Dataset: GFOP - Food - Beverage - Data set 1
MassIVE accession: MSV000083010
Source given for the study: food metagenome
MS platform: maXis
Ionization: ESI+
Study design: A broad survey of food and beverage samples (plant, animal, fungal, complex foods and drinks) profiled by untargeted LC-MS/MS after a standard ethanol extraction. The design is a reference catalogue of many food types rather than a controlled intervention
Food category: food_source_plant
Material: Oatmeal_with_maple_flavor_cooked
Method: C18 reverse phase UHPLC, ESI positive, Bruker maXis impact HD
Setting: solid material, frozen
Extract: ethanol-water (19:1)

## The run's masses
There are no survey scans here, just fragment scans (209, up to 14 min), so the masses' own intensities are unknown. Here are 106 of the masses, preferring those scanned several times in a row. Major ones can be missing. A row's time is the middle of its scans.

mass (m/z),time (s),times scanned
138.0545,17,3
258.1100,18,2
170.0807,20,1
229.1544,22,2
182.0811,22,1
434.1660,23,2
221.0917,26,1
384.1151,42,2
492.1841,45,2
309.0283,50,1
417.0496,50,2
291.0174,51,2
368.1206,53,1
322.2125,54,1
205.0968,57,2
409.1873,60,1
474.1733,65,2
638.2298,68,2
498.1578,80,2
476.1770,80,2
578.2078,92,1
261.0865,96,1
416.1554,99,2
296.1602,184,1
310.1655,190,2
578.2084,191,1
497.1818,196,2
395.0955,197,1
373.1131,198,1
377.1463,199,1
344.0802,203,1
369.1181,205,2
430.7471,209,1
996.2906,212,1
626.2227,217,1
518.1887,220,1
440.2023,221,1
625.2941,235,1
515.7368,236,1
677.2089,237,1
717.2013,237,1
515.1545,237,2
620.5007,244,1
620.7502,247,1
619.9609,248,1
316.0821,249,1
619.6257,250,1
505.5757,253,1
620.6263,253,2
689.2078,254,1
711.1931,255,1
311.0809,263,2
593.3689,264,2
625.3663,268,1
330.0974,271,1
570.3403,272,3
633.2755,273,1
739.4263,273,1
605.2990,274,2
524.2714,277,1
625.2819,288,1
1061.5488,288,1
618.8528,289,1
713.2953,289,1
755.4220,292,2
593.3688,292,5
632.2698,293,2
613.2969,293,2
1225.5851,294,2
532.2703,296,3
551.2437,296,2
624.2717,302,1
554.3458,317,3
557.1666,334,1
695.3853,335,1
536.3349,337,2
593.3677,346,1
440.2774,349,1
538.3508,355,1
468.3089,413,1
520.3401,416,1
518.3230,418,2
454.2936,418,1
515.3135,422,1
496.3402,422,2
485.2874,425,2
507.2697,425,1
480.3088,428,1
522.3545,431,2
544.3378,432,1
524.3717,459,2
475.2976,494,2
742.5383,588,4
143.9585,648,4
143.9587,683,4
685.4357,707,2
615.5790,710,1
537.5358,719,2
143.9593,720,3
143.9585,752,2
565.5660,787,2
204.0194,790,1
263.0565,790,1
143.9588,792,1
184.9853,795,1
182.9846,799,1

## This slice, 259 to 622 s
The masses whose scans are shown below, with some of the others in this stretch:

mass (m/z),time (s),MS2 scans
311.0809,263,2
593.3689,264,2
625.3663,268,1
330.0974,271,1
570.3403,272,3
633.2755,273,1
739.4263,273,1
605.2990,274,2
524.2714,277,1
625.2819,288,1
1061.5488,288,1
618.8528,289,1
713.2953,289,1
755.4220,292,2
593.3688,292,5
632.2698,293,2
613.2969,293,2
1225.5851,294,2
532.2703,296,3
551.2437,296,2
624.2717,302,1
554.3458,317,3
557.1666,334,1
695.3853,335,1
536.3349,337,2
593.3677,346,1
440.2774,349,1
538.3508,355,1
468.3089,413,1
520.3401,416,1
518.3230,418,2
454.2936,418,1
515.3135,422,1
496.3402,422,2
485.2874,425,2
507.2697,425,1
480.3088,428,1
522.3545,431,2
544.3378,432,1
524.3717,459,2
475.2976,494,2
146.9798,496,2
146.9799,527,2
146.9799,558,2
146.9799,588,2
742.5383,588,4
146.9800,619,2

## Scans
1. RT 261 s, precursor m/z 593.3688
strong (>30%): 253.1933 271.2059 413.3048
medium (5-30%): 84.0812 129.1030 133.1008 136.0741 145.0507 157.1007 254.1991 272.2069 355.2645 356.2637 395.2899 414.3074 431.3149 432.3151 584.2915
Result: Losses from the precursor: C6H10O5 to 431.3149, C6H12O6 to 413.3048. Fragments with one fitting formula: 157.1007 C12H13+, 145.0507 C7H5N4+, 133.1008 C10H13+, 84.0812 C5H10N+.

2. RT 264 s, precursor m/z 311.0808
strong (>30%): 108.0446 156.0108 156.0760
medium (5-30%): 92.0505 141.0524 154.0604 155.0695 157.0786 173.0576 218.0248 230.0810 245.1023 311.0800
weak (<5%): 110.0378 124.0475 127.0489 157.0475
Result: Likely Sulfadimethoxine, COc1cc(NS(=O)(=O)c2ccc(N)cc2)nc(OC)n1 (C12H14N4O4S, [M+H]+). Confidence 0.78.
Ranked candidates for C12H14N4O4S [M+H]+:
  78% Sulfadimethoxine, COc1cc(NS(=O)(=O)c2ccc(N)cc2)nc(OC)n1
  9% sulphamoprine, COc1cc(OC)nc(NS(=O)(=O)c2ccc(N)cc2)n1
  5% Sulfadoxine, COc1ncnc(NS(=O)(=O)c2ccc(N)cc2)c1OC
  8% other

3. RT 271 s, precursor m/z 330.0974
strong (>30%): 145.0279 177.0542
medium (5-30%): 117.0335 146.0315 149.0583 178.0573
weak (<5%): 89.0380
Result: Composition C17H16NO6+; not identified further. Confidence 1.00.

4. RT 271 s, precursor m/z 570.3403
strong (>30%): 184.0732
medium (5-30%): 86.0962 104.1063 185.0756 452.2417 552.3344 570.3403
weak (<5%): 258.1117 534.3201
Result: Tentatively the lipid LPC 18:1;O3 (C26H52NO10P, [M+H]+). Confidence 0.92.

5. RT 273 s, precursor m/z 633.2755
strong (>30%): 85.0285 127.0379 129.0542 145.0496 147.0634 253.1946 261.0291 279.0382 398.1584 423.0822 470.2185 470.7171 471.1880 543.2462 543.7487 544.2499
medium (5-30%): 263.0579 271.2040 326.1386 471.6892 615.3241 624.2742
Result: Fragments with one fitting formula: 145.0496 C6H9O4+, 85.0285 C4H5O2+.

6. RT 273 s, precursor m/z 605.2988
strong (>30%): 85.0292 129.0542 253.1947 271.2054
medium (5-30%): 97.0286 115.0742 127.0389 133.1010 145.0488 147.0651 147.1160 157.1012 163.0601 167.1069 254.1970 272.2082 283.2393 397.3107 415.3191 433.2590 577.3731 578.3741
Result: Fragments with one fitting formula: 167.1069 C10H15O2+, 157.1012 C12H13+, 147.1160 C11H15+, 147.0651 C6H11O4+, 127.0389 C6H7O3+.

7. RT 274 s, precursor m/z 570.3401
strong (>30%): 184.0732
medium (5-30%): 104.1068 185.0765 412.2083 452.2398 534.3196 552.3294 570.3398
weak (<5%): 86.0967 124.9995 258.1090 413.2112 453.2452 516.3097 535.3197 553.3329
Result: Losses from the precursor: H2O to 552.3294, 2 H2O to 534.3196. Tentatively the lipid LPC 18:1;O3 (C26H52NO10P, [M+H]+). Confidence 0.92.

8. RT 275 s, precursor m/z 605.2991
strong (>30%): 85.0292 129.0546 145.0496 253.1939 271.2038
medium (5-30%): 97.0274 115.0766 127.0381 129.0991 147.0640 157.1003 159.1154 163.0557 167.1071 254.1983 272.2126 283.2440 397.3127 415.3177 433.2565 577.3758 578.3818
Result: Fragments with one fitting formula: 167.1071 C10H15O2+, 145.0496 C6H9O4+, 129.0546 C6H9O3+.

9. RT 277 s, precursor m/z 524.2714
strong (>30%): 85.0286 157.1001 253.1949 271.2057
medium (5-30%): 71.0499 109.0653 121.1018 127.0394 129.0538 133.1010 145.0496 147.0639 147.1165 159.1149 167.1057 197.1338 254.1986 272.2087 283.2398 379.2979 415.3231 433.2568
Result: Fragments with one fitting formula: 147.1165 C11H15+, 145.0496 C6H9O4+, 133.1010 C10H13+, 127.0394 C6H7O3+, 85.0286 C4H5O2+.

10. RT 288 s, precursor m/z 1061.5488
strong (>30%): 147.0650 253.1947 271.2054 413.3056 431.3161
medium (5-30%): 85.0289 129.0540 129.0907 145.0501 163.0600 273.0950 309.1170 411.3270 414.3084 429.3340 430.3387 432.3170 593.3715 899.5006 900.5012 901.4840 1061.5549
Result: Likely formula C52H84O22 ([M+H]+, ion C52H85O22+). Confidence 0.75.

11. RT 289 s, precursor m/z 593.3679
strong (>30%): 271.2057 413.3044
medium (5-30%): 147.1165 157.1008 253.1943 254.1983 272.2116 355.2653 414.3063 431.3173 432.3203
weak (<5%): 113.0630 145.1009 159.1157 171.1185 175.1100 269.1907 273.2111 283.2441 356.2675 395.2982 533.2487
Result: Losses from the precursor: C6H12O6 to 413.3044. Tentatively CC1C2C(CC3C4CC=C5CC(O)CCC5(C)C4CCC32C)OC12CCC(C)(COC1OC(CO)C(O)C(O)C1O)O2 or a related isomer (C33H52O9, [M+H]+). Confidence 0.50. Likely class: Steroids and steroid derivatives.

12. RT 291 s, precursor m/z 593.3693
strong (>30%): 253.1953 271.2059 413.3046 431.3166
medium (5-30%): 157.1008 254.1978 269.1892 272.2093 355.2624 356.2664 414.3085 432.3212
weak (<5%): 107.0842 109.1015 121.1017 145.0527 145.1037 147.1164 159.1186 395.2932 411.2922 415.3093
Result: Losses from the precursor: C6H10O5 to 431.3166, C6H12O6 to 413.3046. Tentatively CC1C2C(CC3C4CC=C5CC(O)CCC5(C)C4CCC32C)OC12CCC(C)(COC1OC(CO)C(O)C(O)C1O)O2 or a related isomer (C33H52O9, [M+H]+). Confidence 0.50.

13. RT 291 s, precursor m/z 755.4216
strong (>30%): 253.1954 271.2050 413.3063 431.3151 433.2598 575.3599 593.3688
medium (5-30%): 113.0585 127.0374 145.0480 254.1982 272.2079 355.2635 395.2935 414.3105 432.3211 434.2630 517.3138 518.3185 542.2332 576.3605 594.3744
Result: Losses from the precursor: C6H10O5 to 593.3688, C6H12O6 to 575.3599, C12H20O10 to 431.3151. Tentatively CC1C2C(CC3C4CC=C5CC(OC6OC(CO)C(O)C(O)C6O)CCC5(C)C4CCC32C)OC12CCC(C)(COC1OC(CO)C(O)C(O)C1O)O2 or a related isomer (C39H62O14, [M+H]+). Confidence 0.51. Likely class: Steroids and steroid derivatives.
Ranked candidates for C39H62O14 [M+H]+:
  24% CC1C2C(CC3C4CC=C5CC(OC6OC(CO)C(O)C(O)C6O)CCC5(C)C4CCC32C)OC12CCC(C)(COC1OC(CO)C(O)C(O)C1O)O2
  9% C=C(CCC1(O)OC2CC3C4CC=C5CC(OC6OC(CO)C(O)C(O)C6O)CCC5(C)C4CCC3(C)C2C1C)COC1OC(CO)C(O)C(O)C1O (in silico)
  67% other

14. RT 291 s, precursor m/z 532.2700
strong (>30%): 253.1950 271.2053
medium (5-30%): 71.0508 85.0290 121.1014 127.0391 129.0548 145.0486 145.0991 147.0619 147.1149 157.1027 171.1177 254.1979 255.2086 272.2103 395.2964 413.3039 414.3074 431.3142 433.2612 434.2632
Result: Fragments with one fitting formula: 129.0548 C6H9O3+, 127.0391 C6H7O3+, 121.1014 C9H13+, 85.0290 C4H5O2+.

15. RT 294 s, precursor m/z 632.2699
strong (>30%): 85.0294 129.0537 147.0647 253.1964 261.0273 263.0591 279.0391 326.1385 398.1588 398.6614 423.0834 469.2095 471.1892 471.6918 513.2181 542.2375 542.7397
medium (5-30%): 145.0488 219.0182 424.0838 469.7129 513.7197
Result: Ion formula probably C32H42NO12+. This ion alone may not settle the call.

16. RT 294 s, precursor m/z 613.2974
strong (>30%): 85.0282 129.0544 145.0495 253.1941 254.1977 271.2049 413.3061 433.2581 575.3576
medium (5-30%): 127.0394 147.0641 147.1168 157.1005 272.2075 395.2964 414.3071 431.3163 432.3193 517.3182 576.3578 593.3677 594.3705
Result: Fragments with one fitting formula: 157.1005 C12H13+, 145.0495 C6H9O4+, 129.0544 C6H9O3+, 127.0394 C6H7O3+, 85.0282 C4H5O2+.

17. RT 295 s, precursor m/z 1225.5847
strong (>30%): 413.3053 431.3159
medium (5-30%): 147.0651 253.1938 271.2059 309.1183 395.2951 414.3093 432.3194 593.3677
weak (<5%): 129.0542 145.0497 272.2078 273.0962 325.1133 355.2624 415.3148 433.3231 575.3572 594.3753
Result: Level 2: C57H92O28 | [M+H]+ | CC1OC(OC2C(CO)OC(OC3CCC4(C)C(=CCC5C4CCC4(C)C5CC5OC6(CCC(C)(COC7OC(CO)C(O)C(O)C7O)O6)C(C)C54)C3)C(OC3OC(CO)C(O)C(OC4OC(CO)C(O)C(O)C4O)C3O)C2O)C(O)C(O)C1O A positional isomer or stereoisomer could give the same spectrum.

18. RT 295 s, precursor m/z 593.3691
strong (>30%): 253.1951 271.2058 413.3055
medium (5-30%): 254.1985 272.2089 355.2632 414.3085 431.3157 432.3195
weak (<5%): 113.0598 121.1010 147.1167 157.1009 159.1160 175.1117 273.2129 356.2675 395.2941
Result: Losses from the precursor: C6H10O5 to 431.3157, C6H12O6 to 413.3055. Tentatively CC1C2C(CC3C4CC=C5CC(O)CCC5(C)C4CCC32C)OC12CCC(C)(COC1OC(CO)C(O)C(O)C1O)O2 or a related isomer (C33H52O9, [M+H]+). Confidence 0.50. Likely class: Steroids and steroid derivatives.

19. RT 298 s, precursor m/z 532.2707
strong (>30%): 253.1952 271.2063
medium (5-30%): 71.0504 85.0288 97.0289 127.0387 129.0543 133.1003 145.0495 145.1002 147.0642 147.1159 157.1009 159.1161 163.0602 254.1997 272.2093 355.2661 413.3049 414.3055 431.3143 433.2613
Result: Fragments with one fitting formula: 157.1009 C12H13+, 145.0495 C6H9O4+, 129.0543 C6H9O3+, 127.0387 C6H7O3+, 85.0288 C4H5O2+.

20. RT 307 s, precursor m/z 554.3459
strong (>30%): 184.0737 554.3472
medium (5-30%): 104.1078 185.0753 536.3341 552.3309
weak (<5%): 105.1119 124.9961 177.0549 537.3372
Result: Likely formula C26H52NO9P ([M+H]+, ion C26H53NO9P+). Confidence 0.96. Likely class: Glycerophospholipids.
Ranked candidates for C26H52NO9P [M+H]+:
  9% CC(=O)OC(COCCCCCCCCCCCCCCCC(=O)O)COP(=O)([O-])OCC[N+](C)(C)C
  91% other

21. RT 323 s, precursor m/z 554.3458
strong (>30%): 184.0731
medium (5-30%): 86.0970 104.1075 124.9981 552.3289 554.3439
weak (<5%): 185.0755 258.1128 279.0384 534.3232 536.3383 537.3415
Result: Likely formula C26H52NO9P ([M+H]+, ion C26H53NO9P+). Confidence 0.96.
Ranked candidates for C26H52NO9P [M+H]+:
  9% CC(=O)OC(COCCCCCCCCCCCCCCCC(=O)O)COP(=O)([O-])OCC[N+](C)(C)C
  91% other

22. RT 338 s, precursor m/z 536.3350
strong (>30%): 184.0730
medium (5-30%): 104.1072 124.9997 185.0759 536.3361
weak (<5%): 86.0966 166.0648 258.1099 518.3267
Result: Tentatively the lipid LPC 18:2;O (C26H50NO8P, [M+H]+). Confidence 0.93.

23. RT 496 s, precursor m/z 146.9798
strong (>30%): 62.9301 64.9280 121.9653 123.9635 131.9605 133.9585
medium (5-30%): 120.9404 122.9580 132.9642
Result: Reads as inorganic or metal-containing ion. Confidence 0.80.

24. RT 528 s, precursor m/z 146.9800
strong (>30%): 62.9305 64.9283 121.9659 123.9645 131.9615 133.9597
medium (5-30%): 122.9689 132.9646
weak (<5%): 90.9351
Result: Reads as inorganic or metal-containing ion. Confidence 0.80.

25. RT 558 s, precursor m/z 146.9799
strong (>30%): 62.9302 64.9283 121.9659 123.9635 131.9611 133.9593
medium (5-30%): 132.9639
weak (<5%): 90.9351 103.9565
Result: Reads as inorganic or metal-containing ion. Confidence 0.80.

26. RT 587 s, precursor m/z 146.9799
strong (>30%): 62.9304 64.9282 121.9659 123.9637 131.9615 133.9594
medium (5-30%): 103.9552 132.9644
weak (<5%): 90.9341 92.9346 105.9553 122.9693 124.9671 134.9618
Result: Reads as inorganic or metal-containing ion. Confidence 0.80.

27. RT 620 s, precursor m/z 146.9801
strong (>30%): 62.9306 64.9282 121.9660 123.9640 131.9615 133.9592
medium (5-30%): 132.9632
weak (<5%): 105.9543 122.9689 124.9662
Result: Reads as inorganic or metal-containing ion. Confidence 0.80.

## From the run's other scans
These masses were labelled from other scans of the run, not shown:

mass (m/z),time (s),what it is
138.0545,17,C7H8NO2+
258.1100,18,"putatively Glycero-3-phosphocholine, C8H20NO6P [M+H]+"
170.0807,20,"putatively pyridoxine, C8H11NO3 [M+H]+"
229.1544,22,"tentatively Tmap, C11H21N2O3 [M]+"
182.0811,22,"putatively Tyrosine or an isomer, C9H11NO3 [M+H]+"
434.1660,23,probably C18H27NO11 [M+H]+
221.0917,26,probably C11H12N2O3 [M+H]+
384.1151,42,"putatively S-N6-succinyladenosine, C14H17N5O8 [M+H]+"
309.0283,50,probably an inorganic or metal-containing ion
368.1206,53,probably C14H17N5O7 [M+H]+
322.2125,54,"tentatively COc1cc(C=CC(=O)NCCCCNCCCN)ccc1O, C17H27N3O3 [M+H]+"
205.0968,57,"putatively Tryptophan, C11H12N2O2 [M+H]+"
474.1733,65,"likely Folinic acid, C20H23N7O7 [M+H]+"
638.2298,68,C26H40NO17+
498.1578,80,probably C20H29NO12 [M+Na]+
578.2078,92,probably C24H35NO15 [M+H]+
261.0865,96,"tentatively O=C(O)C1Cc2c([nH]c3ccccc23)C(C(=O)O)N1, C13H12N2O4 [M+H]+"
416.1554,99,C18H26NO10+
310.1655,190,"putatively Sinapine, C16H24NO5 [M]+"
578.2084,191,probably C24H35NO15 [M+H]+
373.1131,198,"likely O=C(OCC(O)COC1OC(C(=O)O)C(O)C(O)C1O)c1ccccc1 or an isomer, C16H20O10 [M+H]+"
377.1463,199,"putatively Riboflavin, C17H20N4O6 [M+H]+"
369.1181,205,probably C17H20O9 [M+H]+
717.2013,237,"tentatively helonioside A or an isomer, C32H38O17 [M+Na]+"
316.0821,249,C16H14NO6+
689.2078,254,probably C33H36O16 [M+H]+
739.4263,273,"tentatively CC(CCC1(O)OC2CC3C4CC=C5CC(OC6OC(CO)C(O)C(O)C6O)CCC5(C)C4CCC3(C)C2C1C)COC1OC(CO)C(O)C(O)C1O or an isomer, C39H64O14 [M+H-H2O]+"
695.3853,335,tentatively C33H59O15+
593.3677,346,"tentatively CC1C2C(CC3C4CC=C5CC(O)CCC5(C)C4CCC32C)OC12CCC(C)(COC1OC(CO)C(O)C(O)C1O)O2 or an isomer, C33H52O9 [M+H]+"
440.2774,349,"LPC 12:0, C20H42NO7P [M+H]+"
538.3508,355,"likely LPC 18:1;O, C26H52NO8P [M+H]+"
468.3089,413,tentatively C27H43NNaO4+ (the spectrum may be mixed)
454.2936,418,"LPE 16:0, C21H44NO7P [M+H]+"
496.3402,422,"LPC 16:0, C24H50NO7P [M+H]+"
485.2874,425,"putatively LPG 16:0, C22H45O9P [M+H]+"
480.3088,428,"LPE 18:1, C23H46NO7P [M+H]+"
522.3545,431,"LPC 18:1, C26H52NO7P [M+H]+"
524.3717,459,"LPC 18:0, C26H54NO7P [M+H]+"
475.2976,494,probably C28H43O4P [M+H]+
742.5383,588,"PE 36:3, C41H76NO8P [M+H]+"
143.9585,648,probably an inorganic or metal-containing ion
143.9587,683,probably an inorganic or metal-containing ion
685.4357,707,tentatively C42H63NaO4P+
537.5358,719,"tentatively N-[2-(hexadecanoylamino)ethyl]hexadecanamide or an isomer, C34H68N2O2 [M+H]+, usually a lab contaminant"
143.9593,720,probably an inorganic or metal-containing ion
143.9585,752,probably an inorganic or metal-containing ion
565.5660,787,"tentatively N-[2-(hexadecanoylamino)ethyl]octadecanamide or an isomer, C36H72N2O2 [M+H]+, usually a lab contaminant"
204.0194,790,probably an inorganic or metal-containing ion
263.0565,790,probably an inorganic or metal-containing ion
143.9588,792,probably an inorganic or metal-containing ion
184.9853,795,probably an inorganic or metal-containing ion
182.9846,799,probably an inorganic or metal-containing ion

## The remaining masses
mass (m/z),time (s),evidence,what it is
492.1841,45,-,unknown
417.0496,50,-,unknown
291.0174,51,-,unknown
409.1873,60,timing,probably [2M+H]+ of the molecule that gives 205.0968 (putatively Tryptophan)
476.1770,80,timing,probably [M+H]+ of the molecule that gives 498.1578 (C20H29NO12)
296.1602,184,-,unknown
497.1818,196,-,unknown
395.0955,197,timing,probably [M+Na]+ of the molecule that gives 373.1131 (likely O=C(OCC(O)COC1OC(C(=O)O)C(O)C(O)C1O)c1ccccc1 or an isomer)
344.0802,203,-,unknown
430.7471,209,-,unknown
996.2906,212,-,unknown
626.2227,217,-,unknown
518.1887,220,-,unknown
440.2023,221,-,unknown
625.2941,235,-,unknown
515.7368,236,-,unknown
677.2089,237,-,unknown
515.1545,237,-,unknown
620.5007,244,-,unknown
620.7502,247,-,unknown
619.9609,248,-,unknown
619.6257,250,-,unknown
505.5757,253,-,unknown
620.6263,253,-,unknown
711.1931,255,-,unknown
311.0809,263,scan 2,"likely Sulfadimethoxine, C12H14N4O4S [M+H]+, often an added standard"
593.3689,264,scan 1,unknown
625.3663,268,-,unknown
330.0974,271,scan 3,C17H16NO6+
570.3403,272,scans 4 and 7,"tentatively LPC 18:1;O3, C26H52NO10P [M+H]+"
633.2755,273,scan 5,unknown
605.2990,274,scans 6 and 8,unknown
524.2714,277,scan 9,unknown
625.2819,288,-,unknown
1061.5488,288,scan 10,probably C52H84O22 [M+H]+
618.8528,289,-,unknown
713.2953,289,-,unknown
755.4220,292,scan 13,"tentatively CC1C2C(CC3C4CC=C5CC(OC6OC(CO)C(O)C(O)C6O)CCC5(C)C4CCC32C)OC12CCC(C)(COC1OC(CO)C(O)C(O)C1O)O2 or an isomer, C39H62O14 [M+H]+"
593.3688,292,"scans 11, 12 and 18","tentatively CC1C2C(CC3C4CC=C5CC(O)CCC5(C)C4CCC32C)OC12CCC(C)(COC1OC(CO)C(O)C(O)C1O)O2 or an isomer, C33H52O9 [M+H]+"
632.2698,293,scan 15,tentatively C32H42NO12+
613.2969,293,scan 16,unknown
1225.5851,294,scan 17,"putatively CC1OC(OC2C(CO)OC(OC3CCC4(C)C(=CCC5C4CCC4(C)C5CC5OC6(CCC(C)(COC7OC(CO)C(O)C(O)C7O)O6)C(C)C54)C3)C(OC3OC(CO)C(O)C(OC4OC(CO)C(O)C(O)C4O)C3O)C2O)C(O)C(O)C1O or an isomer, C57H92O28 [M+H]+"
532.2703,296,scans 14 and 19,unknown
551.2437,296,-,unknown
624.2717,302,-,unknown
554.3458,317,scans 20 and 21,probably C26H52NO9P [M+H]+
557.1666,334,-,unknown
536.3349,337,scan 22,"tentatively LPC 18:2;O, C26H50NO8P [M+H]+"
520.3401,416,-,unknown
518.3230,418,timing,probably [M+Na]+ of the molecule that gives 496.3402 (LPC 16:0)
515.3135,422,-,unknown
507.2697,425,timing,probably [M+Na]+ of the molecule that gives 485.2874 (putatively LPG 16:0)
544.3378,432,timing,probably [M+Na]+ of the molecule that gives 522.3545 (LPC 18:1)
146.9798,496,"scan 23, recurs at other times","probably an inorganic or metal-containing ion (perhaps background, or a peak's tail)"
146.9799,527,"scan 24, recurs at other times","probably an inorganic or metal-containing ion (perhaps background, or a peak's tail)"
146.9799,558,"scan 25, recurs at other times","probably an inorganic or metal-containing ion (perhaps background, or a peak's tail)"
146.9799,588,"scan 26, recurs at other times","probably an inorganic or metal-containing ion (perhaps background, or a peak's tail)"
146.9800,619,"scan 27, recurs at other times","probably an inorganic or metal-containing ion (perhaps background, or a peak's tail)"
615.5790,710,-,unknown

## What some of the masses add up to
- At 57 s, 2 masses probably come from one molecule, putatively Tryptophan (C11H12N2O2): 205.0968 [M+H]+ and 409.1873 [2M+H]+.
- At 80 s, 2 masses probably come from one molecule, C20H29NO12: 498.1578 [M+Na]+ and 476.1770 [M+H]+.
- At 198 s, 2 masses probably come from one molecule, likely O=C(OCC(O)COC1OC(C(=O)O)C(O)C(O)C1O)c1ccccc1 or an isomer (C16H20O10): 373.1131 [M+H]+ and 395.0955 [M+Na]+.
- At 422 s, 2 masses probably come from one molecule, LPC 16:0 (C24H50NO7P): 496.3402 [M+H]+ and 518.3230 [M+Na]+.
- At 425 s, 2 masses probably come from one molecule, putatively LPG 16:0 (C22H45O9P): 485.2874 [M+H]+ and 507.2697 [M+Na]+.
- At 431 s, 2 masses probably come from one molecule, LPC 18:1 (C26H52NO7P): 522.3545 [M+H]+ and 544.3378 [M+Na]+.